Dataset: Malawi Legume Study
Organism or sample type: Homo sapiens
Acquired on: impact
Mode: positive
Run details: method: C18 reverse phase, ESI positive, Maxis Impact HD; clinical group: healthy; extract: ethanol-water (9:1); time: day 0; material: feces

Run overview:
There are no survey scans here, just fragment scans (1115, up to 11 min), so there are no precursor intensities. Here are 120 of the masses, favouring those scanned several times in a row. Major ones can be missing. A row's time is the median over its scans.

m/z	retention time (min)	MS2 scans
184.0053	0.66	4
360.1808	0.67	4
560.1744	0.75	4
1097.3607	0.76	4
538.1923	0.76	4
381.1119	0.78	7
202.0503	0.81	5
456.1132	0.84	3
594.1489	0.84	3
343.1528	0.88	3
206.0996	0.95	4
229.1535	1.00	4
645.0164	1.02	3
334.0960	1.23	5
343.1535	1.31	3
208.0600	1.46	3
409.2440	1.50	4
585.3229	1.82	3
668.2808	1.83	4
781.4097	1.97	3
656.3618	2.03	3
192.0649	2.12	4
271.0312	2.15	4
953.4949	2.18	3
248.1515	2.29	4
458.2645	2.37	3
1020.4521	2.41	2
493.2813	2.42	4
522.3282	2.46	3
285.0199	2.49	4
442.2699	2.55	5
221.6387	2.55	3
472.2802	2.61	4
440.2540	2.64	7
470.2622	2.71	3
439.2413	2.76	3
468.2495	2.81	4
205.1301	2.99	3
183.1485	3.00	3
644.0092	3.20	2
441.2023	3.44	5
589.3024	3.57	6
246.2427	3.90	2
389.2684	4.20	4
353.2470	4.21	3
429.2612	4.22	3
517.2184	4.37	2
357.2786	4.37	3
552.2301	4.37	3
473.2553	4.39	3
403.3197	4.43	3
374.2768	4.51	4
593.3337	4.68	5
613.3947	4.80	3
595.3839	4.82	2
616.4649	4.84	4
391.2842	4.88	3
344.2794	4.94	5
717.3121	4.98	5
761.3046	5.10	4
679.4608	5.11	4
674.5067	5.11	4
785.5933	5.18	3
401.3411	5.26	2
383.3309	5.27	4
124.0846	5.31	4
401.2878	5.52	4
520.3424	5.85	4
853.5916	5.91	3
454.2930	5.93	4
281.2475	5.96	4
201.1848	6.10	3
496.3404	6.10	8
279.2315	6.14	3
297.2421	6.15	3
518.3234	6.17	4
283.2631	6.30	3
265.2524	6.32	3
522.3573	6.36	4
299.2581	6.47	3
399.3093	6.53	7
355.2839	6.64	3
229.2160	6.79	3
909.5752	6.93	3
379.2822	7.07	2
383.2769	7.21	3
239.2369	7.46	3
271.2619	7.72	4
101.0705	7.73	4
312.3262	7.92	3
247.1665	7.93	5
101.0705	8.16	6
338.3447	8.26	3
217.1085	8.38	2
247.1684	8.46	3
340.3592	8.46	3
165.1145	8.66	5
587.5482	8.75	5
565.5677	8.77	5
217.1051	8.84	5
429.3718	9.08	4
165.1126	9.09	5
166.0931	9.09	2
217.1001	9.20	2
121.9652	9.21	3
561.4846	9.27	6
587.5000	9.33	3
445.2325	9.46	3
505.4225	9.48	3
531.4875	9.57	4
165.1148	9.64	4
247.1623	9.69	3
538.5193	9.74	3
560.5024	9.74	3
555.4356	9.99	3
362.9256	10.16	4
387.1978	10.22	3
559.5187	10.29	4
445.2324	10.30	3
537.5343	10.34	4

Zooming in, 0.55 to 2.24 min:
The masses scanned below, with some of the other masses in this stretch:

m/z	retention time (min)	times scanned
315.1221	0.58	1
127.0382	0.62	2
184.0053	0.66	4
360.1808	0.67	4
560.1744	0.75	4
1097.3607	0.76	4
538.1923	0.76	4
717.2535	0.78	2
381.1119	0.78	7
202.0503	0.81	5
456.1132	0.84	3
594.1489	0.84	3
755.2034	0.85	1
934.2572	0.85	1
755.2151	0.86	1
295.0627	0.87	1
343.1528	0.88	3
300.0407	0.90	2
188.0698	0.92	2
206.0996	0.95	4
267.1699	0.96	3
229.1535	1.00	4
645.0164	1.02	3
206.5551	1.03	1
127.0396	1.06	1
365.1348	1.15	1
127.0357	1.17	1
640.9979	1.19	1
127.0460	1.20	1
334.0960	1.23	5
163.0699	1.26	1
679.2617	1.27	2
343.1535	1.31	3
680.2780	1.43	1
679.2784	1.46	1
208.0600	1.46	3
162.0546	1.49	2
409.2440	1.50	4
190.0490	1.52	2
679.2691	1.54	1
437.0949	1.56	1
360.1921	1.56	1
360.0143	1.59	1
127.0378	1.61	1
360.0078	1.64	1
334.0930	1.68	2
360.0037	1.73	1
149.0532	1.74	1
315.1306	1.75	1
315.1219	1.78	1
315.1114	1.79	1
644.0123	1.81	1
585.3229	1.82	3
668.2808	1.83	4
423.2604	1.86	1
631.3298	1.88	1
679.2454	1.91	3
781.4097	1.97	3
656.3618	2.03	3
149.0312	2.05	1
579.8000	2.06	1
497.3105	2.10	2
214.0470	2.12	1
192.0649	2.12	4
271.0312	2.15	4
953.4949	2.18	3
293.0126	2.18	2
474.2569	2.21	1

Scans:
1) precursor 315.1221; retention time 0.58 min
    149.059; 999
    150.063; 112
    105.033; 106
[M+H]+ of C18H18O5, probably Diethylene glycol dibenzoate, O=C(OCCOCCOC(=O)c1ccccc1)c1ccccc1.
Chance of each structure for C18H18O5 [M+H]+: Diethylene glycol dibenzoate, O=C(OCCOCCOC(=O)c1ccccc1)c1ccccc1: 0.84; none of these: 0.16
Peak assignments: 105.033: C7H5O+ benzoyl; 149.059: C9H9O2+ (*CCOC(=O)c1ccccc1)

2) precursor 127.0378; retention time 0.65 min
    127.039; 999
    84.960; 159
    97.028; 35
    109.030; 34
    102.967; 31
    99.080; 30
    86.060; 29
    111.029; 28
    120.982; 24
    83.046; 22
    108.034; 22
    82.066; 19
Likely inorganic or metal-containing ion.

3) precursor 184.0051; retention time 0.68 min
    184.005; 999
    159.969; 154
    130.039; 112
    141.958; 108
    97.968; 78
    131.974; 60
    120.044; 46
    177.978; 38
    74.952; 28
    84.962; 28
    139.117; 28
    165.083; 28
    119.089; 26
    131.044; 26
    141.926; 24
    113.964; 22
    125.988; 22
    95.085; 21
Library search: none. No confident formula. Mass differences fit C3H6 to 141.958.

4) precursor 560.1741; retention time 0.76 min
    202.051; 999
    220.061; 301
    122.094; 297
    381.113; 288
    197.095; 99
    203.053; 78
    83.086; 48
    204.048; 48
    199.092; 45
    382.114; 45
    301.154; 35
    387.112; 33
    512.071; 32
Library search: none. Candidate ion formulas, none certain: C25H31NNaO12+ 0.16.

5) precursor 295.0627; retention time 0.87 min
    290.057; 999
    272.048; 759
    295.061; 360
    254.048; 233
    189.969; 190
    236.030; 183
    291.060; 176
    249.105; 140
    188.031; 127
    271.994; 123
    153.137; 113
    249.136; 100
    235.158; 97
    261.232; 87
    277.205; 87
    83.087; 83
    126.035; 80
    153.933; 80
Tentative composition C17H11O5+. Possibly formed in the source. Much of the strong signal is not assigned to this ion.

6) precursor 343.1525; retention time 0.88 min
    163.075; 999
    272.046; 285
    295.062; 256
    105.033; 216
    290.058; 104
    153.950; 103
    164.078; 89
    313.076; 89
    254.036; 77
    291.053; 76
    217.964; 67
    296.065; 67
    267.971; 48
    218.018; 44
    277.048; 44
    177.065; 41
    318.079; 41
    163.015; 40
Tentatively Di(propylene glycol) dibenzoate, CC(COCC(C)OC(=O)c1ccccc1)OC(=O)c1ccccc1 (C20H22O5, [M+H]+).
Chance of each structure for C20H22O5 [M+H]+: Di(propylene glycol) dibenzoate, CC(COCC(C)OC(=O)c1ccccc1)OC(=O)c1ccccc1: 0.51; 2-(2-benzoyloxypropoxy)propyl benzoate, CC(COC(=O)c1ccccc1)OCC(C)OC(=O)c1ccccc1: 0.09; 3-(3-benzoyloxypropoxy)propyl benzoate, O=C(OCCCOCCCOC(=O)c1ccccc1)c1ccccc1: 0.05; none of these: 0.35
Peak assignments: 105.033: C7H5O+; 163.075: C10H11O2+

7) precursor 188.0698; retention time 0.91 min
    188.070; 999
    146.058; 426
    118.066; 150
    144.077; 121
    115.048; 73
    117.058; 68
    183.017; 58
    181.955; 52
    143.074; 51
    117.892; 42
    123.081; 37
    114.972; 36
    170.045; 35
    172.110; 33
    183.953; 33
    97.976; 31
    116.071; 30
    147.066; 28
Tentative composition C11H10NO2+.

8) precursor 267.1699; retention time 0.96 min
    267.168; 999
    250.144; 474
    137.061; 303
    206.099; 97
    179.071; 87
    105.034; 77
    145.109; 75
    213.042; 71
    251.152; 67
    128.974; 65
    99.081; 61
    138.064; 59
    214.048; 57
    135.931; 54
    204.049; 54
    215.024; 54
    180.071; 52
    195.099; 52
The ion is C14H23N2O3+. This scan alone may not settle the call.

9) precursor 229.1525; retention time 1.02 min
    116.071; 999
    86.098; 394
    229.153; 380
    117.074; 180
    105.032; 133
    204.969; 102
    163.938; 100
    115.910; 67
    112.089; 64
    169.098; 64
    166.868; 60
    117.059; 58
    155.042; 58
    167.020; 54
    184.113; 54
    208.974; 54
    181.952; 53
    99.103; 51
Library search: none. No confident formula. Fragments with one fitting formula: 86.098 C5H12N+. Often a marker: 86.098 (leucine or isoleucine immonium); isomers are possible.

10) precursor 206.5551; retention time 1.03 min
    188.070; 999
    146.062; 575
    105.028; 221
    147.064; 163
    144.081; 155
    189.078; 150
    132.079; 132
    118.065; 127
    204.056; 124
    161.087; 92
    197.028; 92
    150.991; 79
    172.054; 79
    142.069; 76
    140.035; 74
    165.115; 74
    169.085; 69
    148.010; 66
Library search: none. No confident formula.

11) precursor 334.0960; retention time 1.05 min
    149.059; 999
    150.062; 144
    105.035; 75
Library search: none. No confident formula.

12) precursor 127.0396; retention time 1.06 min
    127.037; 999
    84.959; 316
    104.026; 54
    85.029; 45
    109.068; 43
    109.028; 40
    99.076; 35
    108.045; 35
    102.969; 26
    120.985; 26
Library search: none. No confident formula. Mass differences fit H2O to 109.028, C2H2O to 85.029. Fragments with one fitting formula: 85.029 C4H5O2+.

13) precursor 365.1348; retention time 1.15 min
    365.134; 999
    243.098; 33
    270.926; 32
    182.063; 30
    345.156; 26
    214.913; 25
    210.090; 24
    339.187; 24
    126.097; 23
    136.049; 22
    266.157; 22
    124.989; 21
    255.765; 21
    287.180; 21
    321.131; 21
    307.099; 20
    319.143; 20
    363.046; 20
The ion is C20H22NaO5+. Another ion of the same compound would help confirm this.

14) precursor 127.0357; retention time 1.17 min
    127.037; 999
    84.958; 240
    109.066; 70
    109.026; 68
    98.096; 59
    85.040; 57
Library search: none. No confident formula. Mass differences fit H2O to 109.026.

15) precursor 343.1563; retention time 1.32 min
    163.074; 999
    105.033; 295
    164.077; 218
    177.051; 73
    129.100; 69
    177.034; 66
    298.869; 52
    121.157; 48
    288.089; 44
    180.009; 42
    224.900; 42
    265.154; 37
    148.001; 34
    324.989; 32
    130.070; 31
The ion is C20H23O5+. This scan alone may not settle the call. Much of the strong signal is not assigned to this ion.

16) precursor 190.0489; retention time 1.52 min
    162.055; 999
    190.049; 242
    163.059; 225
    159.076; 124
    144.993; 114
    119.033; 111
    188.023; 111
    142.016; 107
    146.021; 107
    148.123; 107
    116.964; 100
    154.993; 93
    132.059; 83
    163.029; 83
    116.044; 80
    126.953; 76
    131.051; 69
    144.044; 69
The ion is C10H8NO3+. This scan alone may not settle the call.

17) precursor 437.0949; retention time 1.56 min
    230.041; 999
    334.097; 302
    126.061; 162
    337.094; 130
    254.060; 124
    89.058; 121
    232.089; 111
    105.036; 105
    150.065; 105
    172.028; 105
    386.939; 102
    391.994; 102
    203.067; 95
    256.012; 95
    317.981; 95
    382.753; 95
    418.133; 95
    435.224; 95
Tentative composition C20H18N2NaO8+. This scan alone may not settle the call.
Peak assignments: 230.041: C10H9NNaO4+; 337.094: C16H17O8+

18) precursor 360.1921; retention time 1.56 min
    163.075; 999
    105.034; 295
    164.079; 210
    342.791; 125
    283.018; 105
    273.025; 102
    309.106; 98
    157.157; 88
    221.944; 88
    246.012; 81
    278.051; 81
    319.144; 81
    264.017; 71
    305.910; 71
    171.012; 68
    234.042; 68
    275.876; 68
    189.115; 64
Tentative composition C19H26N3O4+.
Peak assignments: 105.034: C7H5O+; 163.075: C10H11O2+

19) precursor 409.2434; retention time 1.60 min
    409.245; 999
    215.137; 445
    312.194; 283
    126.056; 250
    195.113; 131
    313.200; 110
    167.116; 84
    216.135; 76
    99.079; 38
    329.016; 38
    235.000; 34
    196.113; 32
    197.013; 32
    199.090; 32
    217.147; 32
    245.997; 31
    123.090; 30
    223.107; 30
Likely formula C20H32N4O5 ([M+H]+, ion C20H33N4O5+). Likely class: Polypeptides.
Chance of each structure for C20H32N4O5 [M+H]+: CC(C)C(NC(=O)C1CCCN1C(=O)C1CCCN1C(=O)C1CCCN1)C(=O)O (in silico): 0.23; none of these: 0.77
Peak assignments: 126.056: C6H8NO2+; 195.113: C10H15N2O2+; 196.113: C14H14N+; 216.135: C9H18N3O3+; 223.107: C11H15N2O3+

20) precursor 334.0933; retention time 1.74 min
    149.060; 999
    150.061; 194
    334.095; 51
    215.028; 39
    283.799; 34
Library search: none. No confident formula.

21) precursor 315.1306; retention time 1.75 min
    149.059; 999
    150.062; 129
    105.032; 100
Tentative composition C15H20N2NaO4+. Another ion of the same compound would help confirm this.
Peak assignments: 149.059: C9H9O2+

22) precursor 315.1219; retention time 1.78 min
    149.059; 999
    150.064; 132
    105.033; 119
[M+H]+ of C18H18O5, probably Diethylene glycol dibenzoate, O=C(OCCOCCOC(=O)c1ccccc1)c1ccccc1.
Chance of each structure for C18H18O5 [M+H]+: Diethylene glycol dibenzoate, O=C(OCCOCCOC(=O)c1ccccc1)c1ccccc1: 0.84; none of these: 0.16
Peak assignments: 105.033: C7H5O+ benzoyl; 149.059: C9H9O2+ (*CCOC(=O)c1ccccc1)

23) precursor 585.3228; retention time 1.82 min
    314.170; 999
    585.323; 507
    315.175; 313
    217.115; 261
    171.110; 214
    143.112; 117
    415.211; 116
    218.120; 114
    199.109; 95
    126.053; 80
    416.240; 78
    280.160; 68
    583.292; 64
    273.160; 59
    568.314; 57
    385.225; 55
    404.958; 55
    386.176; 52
Likely formula C26H44N6O9 ([M+H]+, ion C26H45N6O9+). Likely class: Polypeptides. This scan alone may not settle the call.
Chance of each structure for C26H44N6O9 [M+H]+: CC(N)C(=O)NC(C(=O)NC(C(=O)N1CCCC1C(=O)N1CCCC1C(=O)NC(C(=O)O)C(C)O)C(C)O)C(C)C (in silico): 0.14; none of these: 0.86
Peak assignments: 199.109: C9H15N2O3+; 273.160: C16H21N2O2+; 280.160: C9H22N5O5+; 416.240: C19H34N3O7+; 585.323: C26H45N6O9+ (precursor)

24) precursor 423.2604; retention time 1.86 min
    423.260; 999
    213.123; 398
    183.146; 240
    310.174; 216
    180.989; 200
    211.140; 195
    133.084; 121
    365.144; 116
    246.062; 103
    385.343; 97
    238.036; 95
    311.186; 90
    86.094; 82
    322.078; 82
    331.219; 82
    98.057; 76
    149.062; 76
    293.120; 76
Tentative composition C21H35N4O5+.

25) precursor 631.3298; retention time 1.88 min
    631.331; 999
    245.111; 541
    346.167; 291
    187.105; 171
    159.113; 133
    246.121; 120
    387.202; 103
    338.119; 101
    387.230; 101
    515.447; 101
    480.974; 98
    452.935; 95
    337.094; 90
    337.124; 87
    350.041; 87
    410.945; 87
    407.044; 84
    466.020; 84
Likely formula C27H46N6O11 ([M+H]+, ion C27H47N6O11+). This scan alone may not settle the call.
Peak assignments: 159.113: C7H15N2O2+; 246.121: C8H16N5O4+; 387.230: C22H31N2O4+; 631.331: C27H47N6O11+ (precursor)

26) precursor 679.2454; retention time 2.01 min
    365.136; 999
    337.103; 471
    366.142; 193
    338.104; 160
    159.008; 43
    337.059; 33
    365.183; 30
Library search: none. No confident formula.

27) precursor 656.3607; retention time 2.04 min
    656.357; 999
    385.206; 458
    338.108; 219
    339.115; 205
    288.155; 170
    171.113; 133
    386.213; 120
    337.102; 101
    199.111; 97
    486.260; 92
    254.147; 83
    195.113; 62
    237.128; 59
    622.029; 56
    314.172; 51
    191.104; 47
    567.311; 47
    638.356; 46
Likely formula C29H49N7O10 ([M+H]+, ion C29H50N7O10+). This scan alone may not settle the call.
Chance of each structure for C29H49N7O10 [M+H]+: CC(N)C(=O)NC(C(=O)NC(C(=O)N1CCCC1C(=O)N1CCCC1C(=O)NC(C(=O)NC(C)C(=O)O)C(C)O)C(C)O)C(C)C (in silico): 0.11; none of these: 0.89
Peak assignments: 171.113: C8H15N2O2+; 191.104: C8H11N6+; 195.113: C10H15N2O2+; 199.111: C14H15O+; 237.128: C17H17O+; 254.147: C7H20N5O5+; 567.311: C26H43N6O8+ (C3H7NO2 lost); 638.356: C29H48N7O9+ (H2O lost); 656.357: C29H50N7O10+ (precursor)

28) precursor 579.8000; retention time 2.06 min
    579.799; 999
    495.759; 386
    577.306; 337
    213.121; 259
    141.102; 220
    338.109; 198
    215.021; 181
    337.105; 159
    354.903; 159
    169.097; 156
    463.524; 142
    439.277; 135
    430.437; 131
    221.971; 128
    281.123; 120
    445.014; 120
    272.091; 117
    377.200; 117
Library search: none. No confident formula.

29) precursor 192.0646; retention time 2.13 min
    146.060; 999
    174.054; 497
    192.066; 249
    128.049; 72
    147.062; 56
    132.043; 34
Likely formula C10H9NO3 ([M+H]+, ion C10H10NO3+). This scan alone may not settle the call.
Chance of each structure for C10H9NO3 [M+H]+: (2-oxo-2,3-dihydro-1H-indol-3-yl)acetic acid, O=C(O)CC1C(O)=Nc2ccccc21: 0.44; 5-hydroxyindole-3-acetic acid, O=C(O)Cc1c[nH]c2ccc(O)cc12: 0.04; none of these: 0.52
Peak assignments: 128.049: C9H6N+ (CH2O2 + H2O lost); 146.060: C9H8NO+ (CH2O2 lost); 192.066: C10H10NO3+ (precursor)

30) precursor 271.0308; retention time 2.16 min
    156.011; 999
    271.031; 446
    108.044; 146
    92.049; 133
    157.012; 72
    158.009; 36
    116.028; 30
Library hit: sulfamethizole; C9H10N4O2S2; [M+H]+; n1nc(C)sc1NS(=O)(=O)c1ccc(N)cc1. Belongs to Benzenoids / Benzene and substituted derivatives.
Peak assignments: 92.049: C6H6N+ (*c1ccc(N)cc1); 108.044: C6H6NO+; 116.028: C3H6N3S+; 156.011: C6H6NO2S+ (*S(=O)(=O)c1ccc(N)cc1); 158.009: C6H8NS2+; 271.031: C9H11N4O2S2+ (precursor)

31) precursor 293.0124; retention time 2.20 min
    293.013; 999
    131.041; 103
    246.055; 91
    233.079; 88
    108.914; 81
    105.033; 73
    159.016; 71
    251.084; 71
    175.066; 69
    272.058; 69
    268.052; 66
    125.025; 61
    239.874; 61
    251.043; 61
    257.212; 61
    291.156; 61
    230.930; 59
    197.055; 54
Appears at about the same time as scan 30, and the two masses fit one molecule, C9H10N4O2S2, as [M+H]+ there and [M+Na]+ here. That would make the ion C9H10N4NaO2S2+.

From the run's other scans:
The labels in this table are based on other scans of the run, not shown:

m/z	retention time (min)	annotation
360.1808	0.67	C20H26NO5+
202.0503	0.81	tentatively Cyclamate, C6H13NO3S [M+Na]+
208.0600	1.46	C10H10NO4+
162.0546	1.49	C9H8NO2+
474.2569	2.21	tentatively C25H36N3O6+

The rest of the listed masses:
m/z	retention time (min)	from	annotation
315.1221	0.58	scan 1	likely Diethylene glycol dibenzoate, C18H18O5 [M+H]+, usually a lab contaminant
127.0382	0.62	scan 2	probably an inorganic or metal-containing ion
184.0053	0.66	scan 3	not assigned
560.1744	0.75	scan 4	not assigned
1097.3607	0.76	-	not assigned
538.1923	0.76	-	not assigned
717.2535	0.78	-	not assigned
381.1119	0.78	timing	probably [2M+Na]+ of the molecule that gives 202.0503 (tentatively Cyclamate)
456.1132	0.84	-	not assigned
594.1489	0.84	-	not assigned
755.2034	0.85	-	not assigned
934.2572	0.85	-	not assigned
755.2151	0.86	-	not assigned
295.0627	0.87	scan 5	tentatively C17H11O5+ (the spectrum may be mixed)
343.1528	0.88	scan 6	tentatively Di(propylene glycol) dibenzoate, C20H22O5 [M+H]+, usually a lab contaminant
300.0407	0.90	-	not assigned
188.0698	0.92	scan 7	tentatively C11H10NO2+
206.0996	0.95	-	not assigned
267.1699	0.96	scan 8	probably C14H23N2O3+
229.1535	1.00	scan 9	not assigned
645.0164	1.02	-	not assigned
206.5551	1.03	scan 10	not assigned
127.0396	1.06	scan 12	not assigned
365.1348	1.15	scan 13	probably C20H22NaO5+
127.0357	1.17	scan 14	not assigned
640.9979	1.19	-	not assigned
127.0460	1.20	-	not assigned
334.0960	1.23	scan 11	not assigned
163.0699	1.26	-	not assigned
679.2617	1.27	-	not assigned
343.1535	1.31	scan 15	probably C20H23O5+ (the spectrum may be mixed)
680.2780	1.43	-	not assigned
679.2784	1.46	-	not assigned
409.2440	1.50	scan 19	probably C20H32N4O5 [M+H]+
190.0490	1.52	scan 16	probably C10H8NO3+
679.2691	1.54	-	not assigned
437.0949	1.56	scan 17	tentatively C20H18N2NaO8+
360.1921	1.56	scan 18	tentatively C19H26N3O4+
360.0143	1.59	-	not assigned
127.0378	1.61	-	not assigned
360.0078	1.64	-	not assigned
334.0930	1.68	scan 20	not assigned
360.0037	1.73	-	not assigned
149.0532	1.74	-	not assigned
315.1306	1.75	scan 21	tentatively C15H20N2NaO4+
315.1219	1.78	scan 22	likely Diethylene glycol dibenzoate, C18H18O5 [M+H]+, usually a lab contaminant
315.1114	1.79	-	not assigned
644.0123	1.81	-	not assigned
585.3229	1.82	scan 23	probably C26H44N6O9 [M+H]+
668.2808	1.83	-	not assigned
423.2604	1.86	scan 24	tentatively C21H35N4O5+
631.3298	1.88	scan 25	probably C27H46N6O11 [M+H]+
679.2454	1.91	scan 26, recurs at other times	not assigned (perhaps background, or a peak's tail)
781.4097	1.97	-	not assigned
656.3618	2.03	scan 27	probably C29H49N7O10 [M+H]+
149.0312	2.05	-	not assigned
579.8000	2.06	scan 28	not assigned
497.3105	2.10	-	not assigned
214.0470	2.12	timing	probably [M+Na]+ of the molecule that gives 192.0649 (C10H9NO3)
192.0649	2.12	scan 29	probably C10H9NO3 [M+H]+
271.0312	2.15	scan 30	putatively sulfamethizole, C9H10N4O2S2 [M+H]+, often an added standard
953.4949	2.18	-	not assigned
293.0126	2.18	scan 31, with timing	probably [M+Na]+ of the molecule that gives 271.0312 (putatively sulfamethizole), often an added standard

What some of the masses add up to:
- At 0.81 min, 2 masses probably come from one molecule, tentatively Cyclamate (C6H13NO3S): 202.0503 [M+Na]+ and 381.1119 [2M+Na]+.
- At 2.12 min, 2 masses probably come from one molecule, C10H9NO3: 192.0649 [M+H]+ and 214.0470 [M+Na]+.
- At 2.15 min, 2 masses probably come from one molecule, putatively sulfamethizole (C9H10N4O2S2), often an added standard: 271.0312 [M+H]+ and 293.0126 [M+Na]+.